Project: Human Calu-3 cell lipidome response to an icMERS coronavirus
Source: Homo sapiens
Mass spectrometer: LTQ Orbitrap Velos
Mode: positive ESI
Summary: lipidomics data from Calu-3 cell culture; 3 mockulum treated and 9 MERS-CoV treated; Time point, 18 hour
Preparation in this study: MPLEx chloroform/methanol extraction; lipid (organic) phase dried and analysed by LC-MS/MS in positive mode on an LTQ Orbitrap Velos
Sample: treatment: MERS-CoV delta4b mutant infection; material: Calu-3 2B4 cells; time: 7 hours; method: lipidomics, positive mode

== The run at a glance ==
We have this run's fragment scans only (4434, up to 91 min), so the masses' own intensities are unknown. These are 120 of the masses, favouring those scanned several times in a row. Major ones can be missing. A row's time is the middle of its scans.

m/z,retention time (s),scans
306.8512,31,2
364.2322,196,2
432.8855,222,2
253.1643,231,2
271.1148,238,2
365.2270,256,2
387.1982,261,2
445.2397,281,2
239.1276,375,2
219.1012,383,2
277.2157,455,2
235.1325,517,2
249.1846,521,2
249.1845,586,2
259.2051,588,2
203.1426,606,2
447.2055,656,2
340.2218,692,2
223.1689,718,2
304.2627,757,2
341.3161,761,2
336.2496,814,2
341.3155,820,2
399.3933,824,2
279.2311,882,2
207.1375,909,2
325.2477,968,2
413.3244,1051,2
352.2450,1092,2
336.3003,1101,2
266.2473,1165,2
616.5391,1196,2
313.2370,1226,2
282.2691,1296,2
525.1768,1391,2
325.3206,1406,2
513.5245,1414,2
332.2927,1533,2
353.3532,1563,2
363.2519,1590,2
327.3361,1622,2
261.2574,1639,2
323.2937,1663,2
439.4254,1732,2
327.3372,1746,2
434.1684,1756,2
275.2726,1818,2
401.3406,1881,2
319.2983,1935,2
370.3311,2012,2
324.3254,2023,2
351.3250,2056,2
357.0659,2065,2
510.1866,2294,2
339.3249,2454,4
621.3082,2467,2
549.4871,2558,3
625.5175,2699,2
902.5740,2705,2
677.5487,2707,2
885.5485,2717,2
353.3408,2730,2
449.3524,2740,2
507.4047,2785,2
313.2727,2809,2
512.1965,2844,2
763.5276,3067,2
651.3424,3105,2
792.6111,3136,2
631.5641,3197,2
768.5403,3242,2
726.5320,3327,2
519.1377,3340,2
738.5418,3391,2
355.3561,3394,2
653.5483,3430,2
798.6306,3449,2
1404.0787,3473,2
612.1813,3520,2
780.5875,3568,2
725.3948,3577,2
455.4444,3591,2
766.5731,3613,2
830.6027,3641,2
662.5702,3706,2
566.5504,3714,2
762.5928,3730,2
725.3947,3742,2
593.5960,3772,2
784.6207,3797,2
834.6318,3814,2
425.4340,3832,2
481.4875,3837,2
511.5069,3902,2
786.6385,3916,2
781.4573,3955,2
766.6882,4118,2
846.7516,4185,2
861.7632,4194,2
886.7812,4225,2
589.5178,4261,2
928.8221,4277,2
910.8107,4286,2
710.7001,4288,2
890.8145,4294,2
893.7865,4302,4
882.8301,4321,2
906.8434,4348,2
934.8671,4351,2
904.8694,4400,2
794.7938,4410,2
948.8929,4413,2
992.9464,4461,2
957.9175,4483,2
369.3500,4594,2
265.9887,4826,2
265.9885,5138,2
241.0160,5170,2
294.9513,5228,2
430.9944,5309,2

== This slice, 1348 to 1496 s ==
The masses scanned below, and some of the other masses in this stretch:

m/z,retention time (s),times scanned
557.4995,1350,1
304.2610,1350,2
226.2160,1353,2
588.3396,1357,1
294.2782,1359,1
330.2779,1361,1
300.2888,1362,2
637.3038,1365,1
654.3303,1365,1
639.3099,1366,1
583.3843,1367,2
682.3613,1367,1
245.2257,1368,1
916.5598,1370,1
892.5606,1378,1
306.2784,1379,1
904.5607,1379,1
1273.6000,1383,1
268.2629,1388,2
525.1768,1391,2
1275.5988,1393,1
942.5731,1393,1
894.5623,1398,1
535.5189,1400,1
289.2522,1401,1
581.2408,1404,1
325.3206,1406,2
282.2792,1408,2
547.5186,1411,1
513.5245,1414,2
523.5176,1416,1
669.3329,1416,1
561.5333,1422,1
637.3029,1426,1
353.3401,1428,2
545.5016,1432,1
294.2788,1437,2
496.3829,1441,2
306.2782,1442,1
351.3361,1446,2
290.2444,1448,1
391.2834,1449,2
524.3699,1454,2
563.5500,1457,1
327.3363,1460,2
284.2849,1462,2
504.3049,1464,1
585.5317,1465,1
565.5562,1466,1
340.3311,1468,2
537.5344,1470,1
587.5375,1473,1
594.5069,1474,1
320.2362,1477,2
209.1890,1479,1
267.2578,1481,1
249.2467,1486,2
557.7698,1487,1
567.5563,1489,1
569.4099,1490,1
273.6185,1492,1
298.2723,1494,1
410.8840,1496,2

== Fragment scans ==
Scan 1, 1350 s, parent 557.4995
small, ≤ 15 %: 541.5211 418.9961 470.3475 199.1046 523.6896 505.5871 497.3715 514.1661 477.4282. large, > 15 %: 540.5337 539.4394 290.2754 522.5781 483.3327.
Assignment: Best ion formula, uncertain: C34H66N2NaO2+. This ion alone may not settle the call. Some main peaks are unassigned, so the spectrum may be mixed.

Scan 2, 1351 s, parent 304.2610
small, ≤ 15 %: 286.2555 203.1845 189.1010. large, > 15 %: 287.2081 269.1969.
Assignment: Ion formula C18H35NNaO+; adduct and structure open. This ion alone may not settle the call. Some main peaks are unassigned, so the spectrum may be mixed.

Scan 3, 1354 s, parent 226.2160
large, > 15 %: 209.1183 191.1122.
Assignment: Ion formula C14H28NO+; adduct and structure open. A better scan would help confirm this. Some main peaks are unassigned, so the spectrum may be mixed.

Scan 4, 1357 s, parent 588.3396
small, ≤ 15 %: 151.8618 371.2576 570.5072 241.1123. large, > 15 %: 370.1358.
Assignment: [M+Na]+ of C33H47N3O5, probably CC(C)(C)c1cc(Cn2c(=O)[nH]c(=O)n(Cc3cc(C(C)(C)C)c(O)c(C(C)(C)C)c3)c2=O)cc(C(C)(C)C)c1O. Estimated probability 0.71. Class: Benzene and substituted derivatives. A better scan would help confirm this.
Ranked candidates for C33H47N3O5 [M+Na]+: CC(C)(C)c1cc(Cn2c(=O)[nH]c(=O)n(Cc3cc(C(C)(C)C)c(O)c(C(C)(C)C)c3)c2=O)cc(C(C)(C)C)c1O: 0.71 | other: 0.29
Annotated peaks: 370.1358 C17H21N3NaO5+ | 371.2576 C24H35O3+

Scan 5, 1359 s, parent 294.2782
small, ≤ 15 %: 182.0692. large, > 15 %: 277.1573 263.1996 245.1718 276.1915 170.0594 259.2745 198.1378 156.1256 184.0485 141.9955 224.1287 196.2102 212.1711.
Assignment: Ion formula C19H36NO+; adduct and structure open. A better scan would help confirm this. Some main peaks are unassigned, so the spectrum may be mixed.

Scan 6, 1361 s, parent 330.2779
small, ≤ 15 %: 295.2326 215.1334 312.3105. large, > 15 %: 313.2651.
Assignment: Ion formula C22H36NO+; adduct and structure open. A better scan would help confirm this. Some main peaks are unassigned, so the spectrum may be mixed.

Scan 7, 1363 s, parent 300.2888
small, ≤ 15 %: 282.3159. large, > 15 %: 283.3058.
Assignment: Ion formula C18H38NO2+; adduct and structure open. Some main peaks are unassigned, so the spectrum may be mixed.

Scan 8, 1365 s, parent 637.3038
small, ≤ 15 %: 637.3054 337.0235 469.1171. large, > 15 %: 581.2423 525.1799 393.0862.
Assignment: Best ion formula, uncertain: C33H51O8P2+. This ion alone may not settle the call. Estimated probability 0.71.
Annotated peaks: 337.0235 C11H15O8P2+ | 393.0862 C15H23O8P2+ | 469.1171 C21H27O8P2+ | 525.1799 C25H35O8P2+ | 581.2423 C29H43O8P2+ loss of C4H8 | 637.3054 C33H51O8P2+ (precursor)

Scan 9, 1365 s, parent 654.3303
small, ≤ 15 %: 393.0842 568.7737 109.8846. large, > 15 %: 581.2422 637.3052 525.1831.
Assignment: Ion C33H54NO8P2+, likely [M+NH4]+ of C33H50O8P2; structure open. A better scan would help confirm this. Estimated probability 0.75.
Ranked candidates for C33H50O8P2 [M+NH4]+: CC(C)(C)c1ccc(OP2(=O)OCC3(CO2)COP(=O)(Oc2ccc(C(C)(C)C)cc2C(C)(C)C)OC3)c(C(C)(C)C)c1: 0.28 | other: 0.72
Annotated peaks: 393.0842 C15H23O8P2+ | 581.2422 C29H43O8P2+ loss of C4H11N | 637.3052 C33H51O8P2+ loss of NH3

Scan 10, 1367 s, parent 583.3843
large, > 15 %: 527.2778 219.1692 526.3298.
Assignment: Best ion formula, uncertain: C33H51N4O5+. This ion alone may not settle the call.

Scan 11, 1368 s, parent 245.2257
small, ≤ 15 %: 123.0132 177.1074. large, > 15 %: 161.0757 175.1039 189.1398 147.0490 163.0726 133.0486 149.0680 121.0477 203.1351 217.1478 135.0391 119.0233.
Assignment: Ion formula C18H29+; adduct and structure open. A better scan would help confirm this. Some main peaks are unassigned, so the spectrum may be mixed.

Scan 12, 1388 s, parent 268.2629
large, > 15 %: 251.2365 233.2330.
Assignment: Best ion formula, uncertain: C17H34NO+. Estimated probability 0.80.
Annotated peaks: 251.2365 C17H31O+ loss of NH3

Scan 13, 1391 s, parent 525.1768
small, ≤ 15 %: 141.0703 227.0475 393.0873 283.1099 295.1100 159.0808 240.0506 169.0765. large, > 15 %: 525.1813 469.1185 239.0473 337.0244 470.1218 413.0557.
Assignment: Best ion formula, uncertain: C29H25F4N2O3+. A better scan would help confirm this.

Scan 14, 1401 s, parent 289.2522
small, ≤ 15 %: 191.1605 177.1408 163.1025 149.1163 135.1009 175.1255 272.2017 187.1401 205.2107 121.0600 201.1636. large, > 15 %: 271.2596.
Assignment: Best ion formula, uncertain: C20H33O+. A better scan would help confirm this. Some main peaks are unassigned, so the spectrum may be mixed.

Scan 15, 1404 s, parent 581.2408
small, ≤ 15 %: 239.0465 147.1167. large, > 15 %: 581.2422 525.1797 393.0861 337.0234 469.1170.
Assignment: Mass differences fit C4H8 to 525.1797. Tentative formulas, best first: C29H43O8P2+, score 0.19; C23H42NaO15+, score 0.14.

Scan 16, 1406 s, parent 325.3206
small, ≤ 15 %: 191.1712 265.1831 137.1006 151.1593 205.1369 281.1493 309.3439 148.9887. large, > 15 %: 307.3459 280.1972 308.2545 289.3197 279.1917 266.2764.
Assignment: Best ion formula, uncertain: C20H41N2O+. A better scan would help confirm this. Some main peaks are unassigned, so the spectrum may be mixed.

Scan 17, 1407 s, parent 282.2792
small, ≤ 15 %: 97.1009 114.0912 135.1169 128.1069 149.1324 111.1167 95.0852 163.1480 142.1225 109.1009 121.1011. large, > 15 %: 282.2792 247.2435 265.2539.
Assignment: Ion formula C18H36NO+; adduct and structure open. Estimated probability 0.95. Class: Fatty Acyls.
Annotated peaks: 95.0852 C7H11+ | 97.1009 C7H13+ | 109.1009 C8H13+ | 111.1167 C8H15+ | 114.0912 C6H12NO+ | 121.1011 C9H13+ | 128.1069 C7H14NO+ | 135.1169 C10H15+ | 142.1225 C8H16NO+ | 149.1324 C11H17+ | 282.2792 C18H36NO+ (precursor)

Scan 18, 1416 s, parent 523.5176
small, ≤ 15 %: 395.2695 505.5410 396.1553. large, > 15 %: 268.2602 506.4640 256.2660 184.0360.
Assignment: Best ion formula, uncertain: C33H67N2O2+. A better scan would help confirm this. Some main peaks are unassigned, so the spectrum may be mixed.

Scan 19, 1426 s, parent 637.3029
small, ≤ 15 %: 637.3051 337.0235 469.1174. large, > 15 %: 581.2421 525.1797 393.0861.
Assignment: Mass differences fit C4H8 to 581.2421. Tentative formulas, best first: C27H50NaO15+, score 0.73. The first would be C27H50O15 as [M+Na]+. If C27H50NaO15+: peaks explained: 581.2421 C23H42NaO15+, 525.1797 C19H34NaO15+, 469.1174 C15H26NaO15+, 393.0861 C11H21O15+.

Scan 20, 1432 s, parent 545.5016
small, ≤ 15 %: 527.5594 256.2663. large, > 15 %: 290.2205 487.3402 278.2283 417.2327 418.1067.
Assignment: Best ion formula, uncertain: C33H66N2NaO2+. This ion alone may not settle the call. Some main peaks are unassigned, so the spectrum may be mixed.

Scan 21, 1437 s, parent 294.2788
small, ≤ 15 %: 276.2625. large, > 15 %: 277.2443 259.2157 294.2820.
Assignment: Ion formula C19H36NO+; adduct and structure open. A better scan would help confirm this. Some main peaks are unassigned, so the spectrum may be mixed.

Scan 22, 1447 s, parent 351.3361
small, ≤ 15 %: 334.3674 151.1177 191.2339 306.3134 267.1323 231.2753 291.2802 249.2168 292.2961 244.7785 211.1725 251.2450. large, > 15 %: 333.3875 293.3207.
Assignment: Best ion formula, uncertain: C22H43N2O+. A better scan would help confirm this.

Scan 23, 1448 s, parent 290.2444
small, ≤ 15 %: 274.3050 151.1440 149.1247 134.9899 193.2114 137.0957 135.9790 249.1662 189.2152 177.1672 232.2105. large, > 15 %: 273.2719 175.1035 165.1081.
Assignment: Best ion formula, uncertain: C17H33NNaO+. This ion alone may not settle the call. Some main peaks are unassigned, so the spectrum may be mixed.

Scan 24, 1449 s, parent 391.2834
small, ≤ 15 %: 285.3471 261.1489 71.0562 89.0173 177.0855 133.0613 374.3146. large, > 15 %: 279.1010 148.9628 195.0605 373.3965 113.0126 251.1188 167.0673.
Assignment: Best ion formula, uncertain: C24H39O4+. Some main peaks are unassigned, so the spectrum may be mixed.

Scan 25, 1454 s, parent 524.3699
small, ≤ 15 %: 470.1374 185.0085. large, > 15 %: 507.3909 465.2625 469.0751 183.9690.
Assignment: Best ion formula, uncertain: C26H55NO7P+. Some main peaks are unassigned, so the spectrum may be mixed.

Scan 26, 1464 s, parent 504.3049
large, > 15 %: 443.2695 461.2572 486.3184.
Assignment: Best ion formula, uncertain: C23H48NNaO7P+. Some main peaks are unassigned, so the spectrum may be mixed.

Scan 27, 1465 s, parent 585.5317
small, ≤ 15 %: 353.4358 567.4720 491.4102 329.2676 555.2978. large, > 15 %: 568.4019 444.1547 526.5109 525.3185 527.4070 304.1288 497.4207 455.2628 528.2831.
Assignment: Best ion formula, uncertain: C36H70N2NaO2+. This ion alone may not settle the call.

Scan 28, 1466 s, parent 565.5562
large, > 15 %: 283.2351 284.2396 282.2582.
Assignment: Best ion formula, uncertain: C36H71N2O2+. What was isolated is the M+2 isotope of that ion.

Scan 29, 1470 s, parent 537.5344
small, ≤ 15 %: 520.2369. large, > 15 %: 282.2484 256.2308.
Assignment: Best ion formula, uncertain: C34H69N2O2+. A better scan would help confirm this. Some main peaks are unassigned, so the spectrum may be mixed.

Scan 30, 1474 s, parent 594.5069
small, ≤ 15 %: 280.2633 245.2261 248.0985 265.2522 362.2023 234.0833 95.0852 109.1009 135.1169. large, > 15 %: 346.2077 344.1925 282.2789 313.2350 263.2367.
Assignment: By mass alone: 109.1009 C8H13+, 95.0852 C7H11+.

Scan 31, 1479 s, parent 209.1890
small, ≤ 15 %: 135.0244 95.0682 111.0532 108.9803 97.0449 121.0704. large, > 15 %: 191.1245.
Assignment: Ion formula C14H25O+; adduct and structure open. A better scan would help confirm this. Some main peaks are unassigned, so the spectrum may be mixed.

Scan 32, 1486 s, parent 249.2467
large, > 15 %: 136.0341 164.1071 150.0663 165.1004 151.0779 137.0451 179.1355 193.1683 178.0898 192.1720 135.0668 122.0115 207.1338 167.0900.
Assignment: Unknown.

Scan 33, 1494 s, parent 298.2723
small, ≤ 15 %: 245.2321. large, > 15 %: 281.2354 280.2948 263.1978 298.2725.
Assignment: Best ion formula, uncertain: C18H36NO2+.

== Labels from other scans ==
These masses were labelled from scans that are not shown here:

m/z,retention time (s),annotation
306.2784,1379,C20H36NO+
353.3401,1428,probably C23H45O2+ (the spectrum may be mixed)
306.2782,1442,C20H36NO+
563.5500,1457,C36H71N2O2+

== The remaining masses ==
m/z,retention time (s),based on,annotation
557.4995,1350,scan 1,tentatively C34H66N2NaO2+ (the spectrum may be mixed)
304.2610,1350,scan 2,probably C18H35NNaO+ (the spectrum may be mixed)
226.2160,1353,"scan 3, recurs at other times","probably C14H28NO+ (the spectrum may be mixed) (perhaps background, or a peak's tail)"
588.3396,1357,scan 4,"likely CC(C)(C)c1cc(Cn2c(=O)[nH]c(=O)n(Cc3cc(C(C)(C)C)c(O)c(C(C)(C)C)c3)c2=O)cc(C(C)(C)C)c1O, C33H47N3O5 [M+Na]+, usually a lab contaminant"
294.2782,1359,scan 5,probably C19H36NO+ (the spectrum may be mixed)
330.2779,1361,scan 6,probably C22H36NO+ (the spectrum may be mixed)
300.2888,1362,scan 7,probably C18H38NO2+ (the spectrum may be mixed)
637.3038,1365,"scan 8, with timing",probably [M+H]+ of the molecule that gives 654.3303 (C33H50O8P2)
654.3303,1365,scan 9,probably C33H50O8P2 [M+NH4]+
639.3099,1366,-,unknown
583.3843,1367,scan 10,tentatively C33H51N4O5+
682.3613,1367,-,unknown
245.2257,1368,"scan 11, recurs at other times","probably C18H29+ (the spectrum may be mixed) (perhaps background, or a peak's tail)"
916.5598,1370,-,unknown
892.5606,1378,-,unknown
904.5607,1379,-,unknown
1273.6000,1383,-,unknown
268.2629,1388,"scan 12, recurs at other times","tentatively C17H34NO+ (perhaps background, or a peak's tail)"
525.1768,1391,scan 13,tentatively C29H25F4N2O3+
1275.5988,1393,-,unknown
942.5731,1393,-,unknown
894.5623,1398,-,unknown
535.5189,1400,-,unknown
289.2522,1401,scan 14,tentatively C20H33O+ (the spectrum may be mixed)
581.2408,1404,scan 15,unknown
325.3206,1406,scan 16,tentatively C20H41N2O+ (the spectrum may be mixed)
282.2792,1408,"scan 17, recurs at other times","C18H36NO+ (perhaps background, or a peak's tail)"
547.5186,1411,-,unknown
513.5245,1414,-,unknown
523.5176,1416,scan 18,tentatively C33H67N2O2+ (the spectrum may be mixed)
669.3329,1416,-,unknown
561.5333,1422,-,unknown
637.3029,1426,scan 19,unknown
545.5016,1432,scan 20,tentatively C33H66N2NaO2+ (the spectrum may be mixed)
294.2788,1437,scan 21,probably C19H36NO+ (the spectrum may be mixed)
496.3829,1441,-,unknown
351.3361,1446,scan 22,tentatively C22H43N2O+
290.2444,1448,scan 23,tentatively C17H33NNaO+ (the spectrum may be mixed)
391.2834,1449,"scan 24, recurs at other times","tentatively C24H39O4+ (the spectrum may be mixed) (perhaps background, or a peak's tail)"
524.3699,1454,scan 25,tentatively C26H55NO7P+ (the spectrum may be mixed)
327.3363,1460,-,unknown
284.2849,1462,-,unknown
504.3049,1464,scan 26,tentatively C23H48NNaO7P+ (the spectrum may be mixed)
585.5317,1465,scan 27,tentatively C36H70N2NaO2+
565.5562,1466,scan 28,perhaps an isotope peak of C36H71N2O2+
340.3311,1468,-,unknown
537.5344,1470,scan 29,tentatively C34H69N2O2+ (the spectrum may be mixed)
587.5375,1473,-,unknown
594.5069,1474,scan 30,unknown
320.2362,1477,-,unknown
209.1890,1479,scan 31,probably C14H25O+ (the spectrum may be mixed)
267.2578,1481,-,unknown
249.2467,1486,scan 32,unknown
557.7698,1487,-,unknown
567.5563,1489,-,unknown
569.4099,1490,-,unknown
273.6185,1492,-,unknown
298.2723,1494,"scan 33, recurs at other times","tentatively C18H36NO2+ (perhaps background, or a peak's tail)"
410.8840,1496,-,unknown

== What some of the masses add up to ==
- At 1365 s, 2 masses probably come from one molecule, C33H50O8P2: 654.3303 [M+NH4]+ and 637.3038 [M+H]+.